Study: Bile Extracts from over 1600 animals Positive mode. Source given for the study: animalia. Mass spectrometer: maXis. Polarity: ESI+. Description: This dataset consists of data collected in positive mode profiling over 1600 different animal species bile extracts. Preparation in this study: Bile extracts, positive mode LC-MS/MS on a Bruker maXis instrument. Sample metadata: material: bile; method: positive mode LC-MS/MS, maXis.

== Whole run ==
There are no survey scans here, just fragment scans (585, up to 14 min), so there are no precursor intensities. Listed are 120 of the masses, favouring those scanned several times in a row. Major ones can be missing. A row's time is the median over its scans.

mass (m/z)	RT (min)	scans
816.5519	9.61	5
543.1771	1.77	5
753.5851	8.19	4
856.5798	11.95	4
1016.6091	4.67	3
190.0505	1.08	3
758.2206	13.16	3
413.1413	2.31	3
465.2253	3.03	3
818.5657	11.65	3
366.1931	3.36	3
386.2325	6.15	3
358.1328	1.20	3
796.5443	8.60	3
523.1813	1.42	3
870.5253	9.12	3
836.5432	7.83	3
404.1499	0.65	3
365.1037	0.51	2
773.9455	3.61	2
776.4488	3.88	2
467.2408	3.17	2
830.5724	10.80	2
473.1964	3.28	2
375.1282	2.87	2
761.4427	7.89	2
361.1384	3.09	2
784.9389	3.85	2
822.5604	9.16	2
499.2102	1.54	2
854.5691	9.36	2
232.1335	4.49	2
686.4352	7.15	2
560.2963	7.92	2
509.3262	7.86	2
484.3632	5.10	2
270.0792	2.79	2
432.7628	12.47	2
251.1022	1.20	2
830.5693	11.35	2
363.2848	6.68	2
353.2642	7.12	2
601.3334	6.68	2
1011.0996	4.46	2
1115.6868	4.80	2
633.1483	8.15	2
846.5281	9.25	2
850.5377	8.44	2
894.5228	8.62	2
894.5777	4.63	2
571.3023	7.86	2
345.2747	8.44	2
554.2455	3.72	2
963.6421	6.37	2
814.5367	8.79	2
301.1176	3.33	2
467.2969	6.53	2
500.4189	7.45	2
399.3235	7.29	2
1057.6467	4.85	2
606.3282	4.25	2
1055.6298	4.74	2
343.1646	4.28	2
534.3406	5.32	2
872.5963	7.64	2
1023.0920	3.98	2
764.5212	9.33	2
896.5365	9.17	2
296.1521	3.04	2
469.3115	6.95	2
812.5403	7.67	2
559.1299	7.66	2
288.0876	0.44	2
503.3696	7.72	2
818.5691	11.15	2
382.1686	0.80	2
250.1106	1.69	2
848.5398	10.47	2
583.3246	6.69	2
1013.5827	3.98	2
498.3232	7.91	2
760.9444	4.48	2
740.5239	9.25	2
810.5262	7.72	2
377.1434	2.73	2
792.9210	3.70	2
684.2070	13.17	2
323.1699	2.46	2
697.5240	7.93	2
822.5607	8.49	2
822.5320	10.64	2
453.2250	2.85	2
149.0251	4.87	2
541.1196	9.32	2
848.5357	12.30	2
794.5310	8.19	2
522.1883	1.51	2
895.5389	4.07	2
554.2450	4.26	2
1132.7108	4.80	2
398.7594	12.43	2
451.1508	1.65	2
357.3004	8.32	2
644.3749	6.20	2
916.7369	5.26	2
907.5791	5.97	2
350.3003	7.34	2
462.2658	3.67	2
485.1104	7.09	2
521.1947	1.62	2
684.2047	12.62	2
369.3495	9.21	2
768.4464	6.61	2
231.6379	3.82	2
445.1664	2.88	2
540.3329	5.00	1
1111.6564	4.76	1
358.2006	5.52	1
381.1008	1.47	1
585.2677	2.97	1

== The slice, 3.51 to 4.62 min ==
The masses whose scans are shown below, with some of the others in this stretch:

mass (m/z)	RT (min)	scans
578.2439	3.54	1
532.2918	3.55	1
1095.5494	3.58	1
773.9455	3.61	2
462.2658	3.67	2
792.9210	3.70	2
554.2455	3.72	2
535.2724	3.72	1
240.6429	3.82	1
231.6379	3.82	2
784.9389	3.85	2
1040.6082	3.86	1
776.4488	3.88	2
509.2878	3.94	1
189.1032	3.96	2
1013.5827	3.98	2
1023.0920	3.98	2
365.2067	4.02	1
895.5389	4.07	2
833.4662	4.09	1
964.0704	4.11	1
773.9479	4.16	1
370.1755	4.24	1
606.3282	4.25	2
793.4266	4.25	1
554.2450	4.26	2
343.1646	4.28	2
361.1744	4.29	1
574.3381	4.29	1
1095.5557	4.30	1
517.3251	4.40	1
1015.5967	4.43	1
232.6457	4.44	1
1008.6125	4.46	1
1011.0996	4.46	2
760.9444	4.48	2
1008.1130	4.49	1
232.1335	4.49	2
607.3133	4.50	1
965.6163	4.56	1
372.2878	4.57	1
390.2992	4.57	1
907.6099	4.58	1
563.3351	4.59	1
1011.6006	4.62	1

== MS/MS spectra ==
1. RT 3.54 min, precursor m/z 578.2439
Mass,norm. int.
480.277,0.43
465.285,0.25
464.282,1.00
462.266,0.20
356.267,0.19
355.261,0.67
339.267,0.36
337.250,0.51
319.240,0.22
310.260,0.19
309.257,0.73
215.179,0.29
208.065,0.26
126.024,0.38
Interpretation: C26H44NO9S2+; most likely C26H43NO9S2 as [M+H]+. No structure assigned. Confidence 0.87. Class: Steroids and steroid derivatives.
Annotated peaks:
215.179: C16H23+
309.257: C23H33+
319.240: C24H31+
337.250: C24H33O+
339.267: C24H35O+
355.261: C24H35O2+
462.266: C22H40NO9+ (C4H4S2 lost)
464.282: C22H42NO9+ (C4H2S2 lost)
480.277: C26H42NO5S+ (H2O4S lost)
Candidates for C26H43NO9S2 [M+H]+, with the chance of each:
CC(CCC(=O)NCCS(=O)(=O)O)C1CCC2C3CCC4CC(OS(=O)(=O)O)CCC4(C)C3CC(=O)C12C (in silico) (15%)
something else (85%)

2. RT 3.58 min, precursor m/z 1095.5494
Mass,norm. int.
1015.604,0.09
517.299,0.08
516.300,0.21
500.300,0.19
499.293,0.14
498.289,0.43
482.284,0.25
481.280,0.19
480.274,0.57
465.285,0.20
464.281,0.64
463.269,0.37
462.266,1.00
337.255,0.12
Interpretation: Ion formula probably C53H88N2NaO16S2+. This ion alone may not settle the call. Confidence 0.52.
Annotated peaks:
1015.604: C53H88N2NaO15+ (OS2 lost)

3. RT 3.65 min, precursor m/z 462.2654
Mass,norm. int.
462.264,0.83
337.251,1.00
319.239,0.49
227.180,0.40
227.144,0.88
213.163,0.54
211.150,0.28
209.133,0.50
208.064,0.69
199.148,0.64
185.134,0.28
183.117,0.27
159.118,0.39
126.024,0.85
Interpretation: Ion formula probably C26H40NO4S+. Confidence 0.64.
Annotated peaks:
183.117: C14H15+
199.148: C15H19+
208.064: C7H14NO4S+
209.133: C16H17+
211.150: C13H23S+
213.163: C16H21+
227.144: C16H19O+
227.180: C17H23+
319.239: C24H31+
337.251: C24H33O+ (C2H7NO3S lost)
462.264: C26H40NO4S+ (precursor)

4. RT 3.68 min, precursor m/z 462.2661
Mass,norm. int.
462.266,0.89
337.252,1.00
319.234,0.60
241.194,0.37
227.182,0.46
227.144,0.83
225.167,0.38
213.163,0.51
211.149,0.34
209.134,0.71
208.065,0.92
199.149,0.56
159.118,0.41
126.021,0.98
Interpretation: Ion formula probably C26H40NO4S+. Confidence 0.64.
Annotated peaks:
126.021: C2H8NO3S+
199.149: C15H19+
208.065: C7H14NO4S+
211.149: C16H19+
213.163: C16H21+
225.167: C14H25S+
227.144: C16H19O+
227.182: C14H27S+
241.194: C18H25+
319.234: C20H33NS+•
337.252: C24H33O+ (C2H7NO3S lost)
462.266: C26H40NO4S+ (precursor)

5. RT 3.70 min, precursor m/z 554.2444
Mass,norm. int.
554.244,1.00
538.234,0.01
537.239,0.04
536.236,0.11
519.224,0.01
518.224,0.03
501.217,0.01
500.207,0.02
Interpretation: Losses from the precursor: H2O to 536.236, 2 H2O to 518.224. Ranked ion formulas (unconfirmed): C23H40NO14+ 0.71. The first would be C23H39NO14 as [M+H]+. Under C23H40NO14+: fragments: 536.236 C23H38NO13+, 518.224 C23H36NO12+, 501.217 C20H37O14+. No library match.

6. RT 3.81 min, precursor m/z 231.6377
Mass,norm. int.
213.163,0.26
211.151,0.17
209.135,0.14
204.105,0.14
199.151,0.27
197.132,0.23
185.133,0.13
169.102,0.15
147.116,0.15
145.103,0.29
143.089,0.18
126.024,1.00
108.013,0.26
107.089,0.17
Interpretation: Formula: undetermined. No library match.

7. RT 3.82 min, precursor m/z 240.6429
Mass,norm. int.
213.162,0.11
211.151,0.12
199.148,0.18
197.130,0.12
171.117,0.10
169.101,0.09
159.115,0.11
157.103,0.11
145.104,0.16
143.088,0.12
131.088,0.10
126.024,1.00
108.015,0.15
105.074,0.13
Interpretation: Formula: undetermined. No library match.

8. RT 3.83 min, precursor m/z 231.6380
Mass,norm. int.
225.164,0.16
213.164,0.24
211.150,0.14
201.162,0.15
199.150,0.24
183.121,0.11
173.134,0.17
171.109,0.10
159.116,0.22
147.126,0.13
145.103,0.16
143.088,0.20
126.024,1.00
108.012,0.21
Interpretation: Formula: undetermined. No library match.

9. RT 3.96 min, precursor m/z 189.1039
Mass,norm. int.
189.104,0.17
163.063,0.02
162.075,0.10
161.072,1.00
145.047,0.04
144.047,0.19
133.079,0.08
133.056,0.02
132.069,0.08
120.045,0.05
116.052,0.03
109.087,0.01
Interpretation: Losses from the precursor: C2H4 to 161.072, C2H7N to 144.047. Formula: undetermined. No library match.

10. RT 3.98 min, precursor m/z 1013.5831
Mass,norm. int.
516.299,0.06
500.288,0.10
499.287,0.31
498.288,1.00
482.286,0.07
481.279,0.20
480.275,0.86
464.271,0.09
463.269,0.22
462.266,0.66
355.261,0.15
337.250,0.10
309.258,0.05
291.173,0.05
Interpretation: Ion formula probably C52H89N2O13S2+. This ion alone may not settle the call. Confidence 0.70.
Annotated peaks:
309.258: C23H33+

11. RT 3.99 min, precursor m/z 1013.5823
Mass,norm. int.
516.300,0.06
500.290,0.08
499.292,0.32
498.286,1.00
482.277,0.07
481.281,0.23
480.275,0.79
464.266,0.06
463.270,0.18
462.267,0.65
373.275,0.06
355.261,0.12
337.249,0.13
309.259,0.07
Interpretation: Ion formula probably C52H89N2O13S2+. This ion alone may not settle the call. Confidence 0.65.
Annotated peaks:
337.249: C19H33N2O3+
355.261: C24H35O2+
500.290: C22H46NO9S+

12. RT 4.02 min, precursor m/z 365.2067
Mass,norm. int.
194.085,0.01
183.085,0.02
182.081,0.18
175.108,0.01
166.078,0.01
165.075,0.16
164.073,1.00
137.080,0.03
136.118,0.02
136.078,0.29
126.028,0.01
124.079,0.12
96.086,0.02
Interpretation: C19H29N2O5+; most likely C19H28N2O5 as [M+H]+. No structure assigned. Much of the strong signal is not assigned to this ion.

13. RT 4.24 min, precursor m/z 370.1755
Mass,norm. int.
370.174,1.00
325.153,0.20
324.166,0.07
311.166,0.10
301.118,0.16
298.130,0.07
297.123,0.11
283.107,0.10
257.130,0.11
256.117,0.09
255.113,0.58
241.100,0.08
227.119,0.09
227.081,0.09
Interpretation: Ion formula probably C20H24N3O4+. Confidence 0.54.
Annotated peaks:
227.081: C13H11N2O2+ (C7H13NO2 lost)
227.119: C14H15N2O+ (C6H9NO3 lost)
241.100: C19H13+
255.113: C15H15N2O2+ (C5H9NO2 lost)
283.107: C16H15N2O3+ (C4H9NO lost)
297.123: C17H17N2O3+ (C3H7NO lost)
298.130: C17H18N2O3+•
301.118: C16H17N2O4+ (C4H7N lost)
325.153: C19H21N2O3+ (CH3NO lost)
370.174: C20H24N3O4+ (precursor)

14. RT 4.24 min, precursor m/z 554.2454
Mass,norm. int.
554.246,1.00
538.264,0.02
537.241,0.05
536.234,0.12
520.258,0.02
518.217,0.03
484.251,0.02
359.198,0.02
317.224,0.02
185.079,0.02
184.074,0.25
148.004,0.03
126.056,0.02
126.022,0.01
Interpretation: Losses from the precursor: H2O to 536.234. Ranked ion formulas (unconfirmed): C30H34F2N3O5+ 0.88. The first would be C30H33F2N3O5 as [M+H]+. Under C30H34F2N3O5+: fragment formulas: 536.234 C30H32F2N3O4+, 126.056 C3H9FNO3+. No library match.

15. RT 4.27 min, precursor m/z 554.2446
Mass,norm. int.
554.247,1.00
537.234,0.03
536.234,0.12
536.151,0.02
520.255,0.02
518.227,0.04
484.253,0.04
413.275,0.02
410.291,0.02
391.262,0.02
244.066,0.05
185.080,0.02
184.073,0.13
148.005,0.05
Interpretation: Losses from the precursor: H2O to 536.234, H2S to 520.255. Formula: undetermined. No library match.

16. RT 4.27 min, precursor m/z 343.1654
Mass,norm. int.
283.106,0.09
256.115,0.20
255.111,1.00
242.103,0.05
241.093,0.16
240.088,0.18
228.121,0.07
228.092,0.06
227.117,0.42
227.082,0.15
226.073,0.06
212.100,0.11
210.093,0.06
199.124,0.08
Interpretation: C19H23N2O4+; most likely C19H22N2O4 as [M+H]+. No structure assigned. Confidence 0.80.
Annotated peaks:
199.124: C13H15N2+ (C6H8O4 lost)
227.082: C13H11N2O2+ (C6H12O2 lost)
227.117: C14H15N2O+ (C5H8O3 lost)
240.088: C14H12N2O2+•
255.111: C15H15N2O2+ (C4H8O2 lost)
283.106: C16H15N2O3+ (C3H8O lost)

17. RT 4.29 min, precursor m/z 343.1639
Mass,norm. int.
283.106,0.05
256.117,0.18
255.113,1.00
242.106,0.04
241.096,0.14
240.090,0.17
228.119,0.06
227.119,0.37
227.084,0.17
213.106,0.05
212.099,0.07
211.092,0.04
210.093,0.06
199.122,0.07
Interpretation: C19H23N2O4+; most likely C19H22N2O4 as [M+H]+. No structure assigned. Confidence 0.81.
Annotated peaks:
199.122: C13H15N2+ (C6H8O4 lost)
227.084: C18H11+
227.119: C14H15N2O+ (C5H8O3 lost)
240.090: C14H12N2O2+•
241.096: C14H13N2O2+ (C5H10O2 lost)
255.113: C15H15N2O2+ (C4H8O2 lost)
283.106: C16H15N2O3+ (C3H8O lost)

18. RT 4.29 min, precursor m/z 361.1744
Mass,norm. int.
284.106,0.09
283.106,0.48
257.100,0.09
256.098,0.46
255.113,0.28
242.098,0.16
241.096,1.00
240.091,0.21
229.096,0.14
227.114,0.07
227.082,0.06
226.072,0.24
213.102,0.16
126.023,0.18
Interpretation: C19H25N2O5+; most likely C19H24N2O5 as [M+H]+. No structure assigned. Confidence 0.89.
Annotated peaks:
213.102: C13H13N2O+ (C6H12O4 lost)
226.072: C10H12NO5+ (C9H13N lost)
227.082: C13H11N2O2+ (C6H14O3 lost)
229.096: C13H13N2O2+ (C6H12O3 lost)
241.096: C14H13N2O2+ (C5H12O3 lost)
255.113: C15H15N2O2+ (C4H10O3 lost)
256.098: C15H14NO3+ (C4H11NO2 lost)
283.106: C16H15N2O3+

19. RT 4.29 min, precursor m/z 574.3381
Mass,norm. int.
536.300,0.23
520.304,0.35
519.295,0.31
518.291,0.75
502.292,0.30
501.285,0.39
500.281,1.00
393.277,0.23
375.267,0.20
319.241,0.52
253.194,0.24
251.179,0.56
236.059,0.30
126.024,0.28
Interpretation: Composition C29H52NO8S+; not identified further. Confidence 0.99. Class: Steroids and steroid derivatives.
Annotated peaks:
236.059: C8H14NO5S+
251.179: C19H23+
253.194: C19H25+
375.267: C27H35O+
393.277: C27H37O2+
502.292: C26H46O7S+•

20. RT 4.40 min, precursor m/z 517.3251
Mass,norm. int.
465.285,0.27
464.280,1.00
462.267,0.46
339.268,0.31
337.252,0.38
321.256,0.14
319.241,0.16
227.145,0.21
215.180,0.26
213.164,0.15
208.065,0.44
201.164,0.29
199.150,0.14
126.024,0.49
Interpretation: Tentatively Taurodeoxycholic acid, CC(CCC(=O)NCCS(=O)(=O)O)C1CCC2C3CCC4CC(O)CCC4(C)C3CC(O)C12C (C26H45NO6S, [M+NH4]+). Confidence 0.57. Class: Steroids and steroid derivatives.
Annotated peaks:
126.024: C5H6N2S+•
199.150: C12H23S+
201.164: C15H21+
208.065: C7H14NO4S+
213.164: C16H21+
215.180: C16H23+
227.145: C13H23OS+
339.268: C24H35O+
464.280: C26H42NO4S+ (2 H2O + NH3 lost)
Candidates for C26H45NO6S [M+NH4]+, with the chance of each:
Taurodeoxycholic acid, CC(CCC(=O)NCCS(=O)(=O)O)C1CCC2C3CCC4CC(O)CCC4(C)C3CC(O)C12C (57%)
CC(CCC(=O)NCCS(=O)(=O)O)C1CCC2C3C(O)CC4CCCCC4(C)C3CC(O)C12C (5%)
CC(CCC(=O)NCCS(=O)(=O)O)C1CCC2C1C(C)CC1C2C(O)CC2CC(O)CCC21C (4%)
something else (34%)

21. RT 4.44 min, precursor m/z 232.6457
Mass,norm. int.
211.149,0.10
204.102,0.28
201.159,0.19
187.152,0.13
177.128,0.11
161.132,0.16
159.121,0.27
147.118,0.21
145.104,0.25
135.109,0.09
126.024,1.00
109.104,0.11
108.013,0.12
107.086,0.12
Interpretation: Formula: undetermined. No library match.

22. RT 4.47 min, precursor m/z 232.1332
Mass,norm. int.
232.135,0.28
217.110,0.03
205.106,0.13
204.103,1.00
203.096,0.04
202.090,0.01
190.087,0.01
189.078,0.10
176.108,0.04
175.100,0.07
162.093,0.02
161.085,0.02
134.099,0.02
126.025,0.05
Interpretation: Ion formula probably C14H18NO2+. This spectrum alone may not be enough to confirm it. Confidence 0.75.
Annotated peaks:
189.078: C11H11NO2+•
204.103: C12H14NO2+ (C2H4 lost)
232.135: C14H18NO2+ (precursor)

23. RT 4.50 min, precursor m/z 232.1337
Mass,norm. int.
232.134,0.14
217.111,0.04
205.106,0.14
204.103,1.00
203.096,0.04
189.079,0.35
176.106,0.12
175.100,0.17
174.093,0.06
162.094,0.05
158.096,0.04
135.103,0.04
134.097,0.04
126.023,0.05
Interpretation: C14H18NO2+; most likely C14H17NO2 as [M+H]+. No structure assigned. Confidence 0.71.
Annotated peaks:
134.097: C9H12N+ (C5H6O2 lost)
158.096: C11H12N+ (C3H6O2 lost)
176.106: C11H14NO+ (C3H4O lost)
189.079: C11H11NO2+•
204.103: C12H14NO2+ (C2H4 lost)
232.134: C14H18NO2+ (precursor)
Candidates for C14H17NO2 [M+H]+, with the chance of each:
6-ethoxy-2,2,4-trimethylquinolin-8-one, CCOC1=CC(=O)C2=NC(C)(C)C=C(C)C2=C1 (17%)
something else (83%)

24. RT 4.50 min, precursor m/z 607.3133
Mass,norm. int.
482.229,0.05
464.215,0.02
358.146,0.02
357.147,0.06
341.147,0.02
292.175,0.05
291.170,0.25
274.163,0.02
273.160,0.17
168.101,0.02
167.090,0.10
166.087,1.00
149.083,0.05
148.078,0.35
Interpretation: C33H43N4O7+; most likely C33H42N4O7 as [M+H]+. No structure assigned.

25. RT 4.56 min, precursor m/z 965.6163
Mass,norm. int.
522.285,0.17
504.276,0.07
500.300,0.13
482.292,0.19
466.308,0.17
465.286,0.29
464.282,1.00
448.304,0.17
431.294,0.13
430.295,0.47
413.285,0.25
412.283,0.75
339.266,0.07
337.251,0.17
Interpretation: C54H93O10S2+; most likely C27H46O5S as [2M+H]+. No structure assigned. This ion alone may not settle the call. Confidence 0.71.
Annotated peaks:
337.251: C24H33O+
339.266: C24H35O+
431.294: C30H39O2+

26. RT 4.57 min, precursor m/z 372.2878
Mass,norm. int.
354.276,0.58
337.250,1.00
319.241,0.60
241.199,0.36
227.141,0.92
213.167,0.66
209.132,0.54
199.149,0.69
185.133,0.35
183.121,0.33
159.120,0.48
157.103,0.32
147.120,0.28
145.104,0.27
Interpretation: Ion formula probably C24H38NO2+. A better scan would help confirm this.

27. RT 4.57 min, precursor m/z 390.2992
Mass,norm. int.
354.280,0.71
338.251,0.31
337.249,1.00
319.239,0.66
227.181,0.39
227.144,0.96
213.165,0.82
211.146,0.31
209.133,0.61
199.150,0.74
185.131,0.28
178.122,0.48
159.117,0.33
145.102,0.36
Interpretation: Composition C24H40NO3+; not identified further. A better scan would help confirm this.

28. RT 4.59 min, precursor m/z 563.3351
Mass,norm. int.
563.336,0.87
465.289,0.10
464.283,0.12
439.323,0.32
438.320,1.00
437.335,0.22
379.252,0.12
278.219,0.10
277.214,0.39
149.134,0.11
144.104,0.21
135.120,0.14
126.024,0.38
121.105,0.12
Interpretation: Ion formula probably C27H51N2O8S+. Confidence 0.72.
Annotated peaks:
126.024: C5H6N2S+•
277.214: C18H29O2+
379.252: C19H39O5S+ (C8H12N2O3 lost)
437.335: C25H45N2O4+ (C2H6O4S lost)
438.320: C25H44NO5+ (C2H7NO3S lost)
464.283: C26H42NO4S+
465.289: C23H45O7S+ (C4H6N2O lost)
563.336: C27H51N2O8S+ (precursor)
Candidates for C27H50N2O8S [M+H]+, with the chance of each:
C[N+](C)(C)CC(CC(=O)[O-])OC(=O)CCCCCCCC=CCCCCCCCC(=O)NCCS(=O)(=O)O (in silico) (18%)
something else (82%)

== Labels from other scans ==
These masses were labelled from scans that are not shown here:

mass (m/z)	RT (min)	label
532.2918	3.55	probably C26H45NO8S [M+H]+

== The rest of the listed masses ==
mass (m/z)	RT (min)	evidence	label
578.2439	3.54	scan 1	probably C26H43NO9S2 [M+H]+
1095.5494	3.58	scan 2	tentatively C53H88N2NaO16S2+
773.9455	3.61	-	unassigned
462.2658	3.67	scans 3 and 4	tentatively C26H40NO4S+
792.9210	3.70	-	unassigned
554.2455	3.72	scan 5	unassigned
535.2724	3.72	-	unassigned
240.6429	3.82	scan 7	unassigned
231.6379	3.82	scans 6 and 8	unassigned
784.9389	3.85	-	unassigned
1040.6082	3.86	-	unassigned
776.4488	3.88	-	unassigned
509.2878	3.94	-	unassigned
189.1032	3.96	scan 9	unassigned
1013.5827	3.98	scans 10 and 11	tentatively C52H89N2O13S2+
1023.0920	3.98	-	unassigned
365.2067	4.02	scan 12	probably C19H28N2O5 [M+H]+ (the spectrum may be mixed)
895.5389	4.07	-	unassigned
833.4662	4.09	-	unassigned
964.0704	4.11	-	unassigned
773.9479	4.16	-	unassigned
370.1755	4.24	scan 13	tentatively C20H24N3O4+
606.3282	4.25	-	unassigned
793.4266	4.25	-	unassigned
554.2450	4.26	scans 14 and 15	unassigned
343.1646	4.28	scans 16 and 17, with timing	probably [M+H-H2O]+ of the molecule that gives 361.1744 (C19H24N2O5)
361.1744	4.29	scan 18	probably C19H24N2O5 [M+H]+
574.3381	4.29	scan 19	C29H52NO8S+
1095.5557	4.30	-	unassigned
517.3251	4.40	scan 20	tentatively Taurodeoxycholic acid, C26H45NO6S [M+NH4]+
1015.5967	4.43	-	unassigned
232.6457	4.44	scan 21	unassigned
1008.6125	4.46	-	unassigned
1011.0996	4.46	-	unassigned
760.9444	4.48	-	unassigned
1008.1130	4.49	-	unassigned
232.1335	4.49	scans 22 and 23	probably C14H17NO2 [M+H]+
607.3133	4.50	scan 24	probably C33H42N4O7 [M+H]+
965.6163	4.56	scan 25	probably C27H46O5S [2M+H]+
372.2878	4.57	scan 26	tentatively C24H38NO2+
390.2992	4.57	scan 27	probably C24H40NO3+
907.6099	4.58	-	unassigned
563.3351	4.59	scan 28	tentatively C27H51N2O8S+
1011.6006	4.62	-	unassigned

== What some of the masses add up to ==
- At 4.29 min, 2 masses probably come from one molecule, C19H24N2O5: 361.1744 [M+H]+ and 343.1646 [M+H-H2O]+.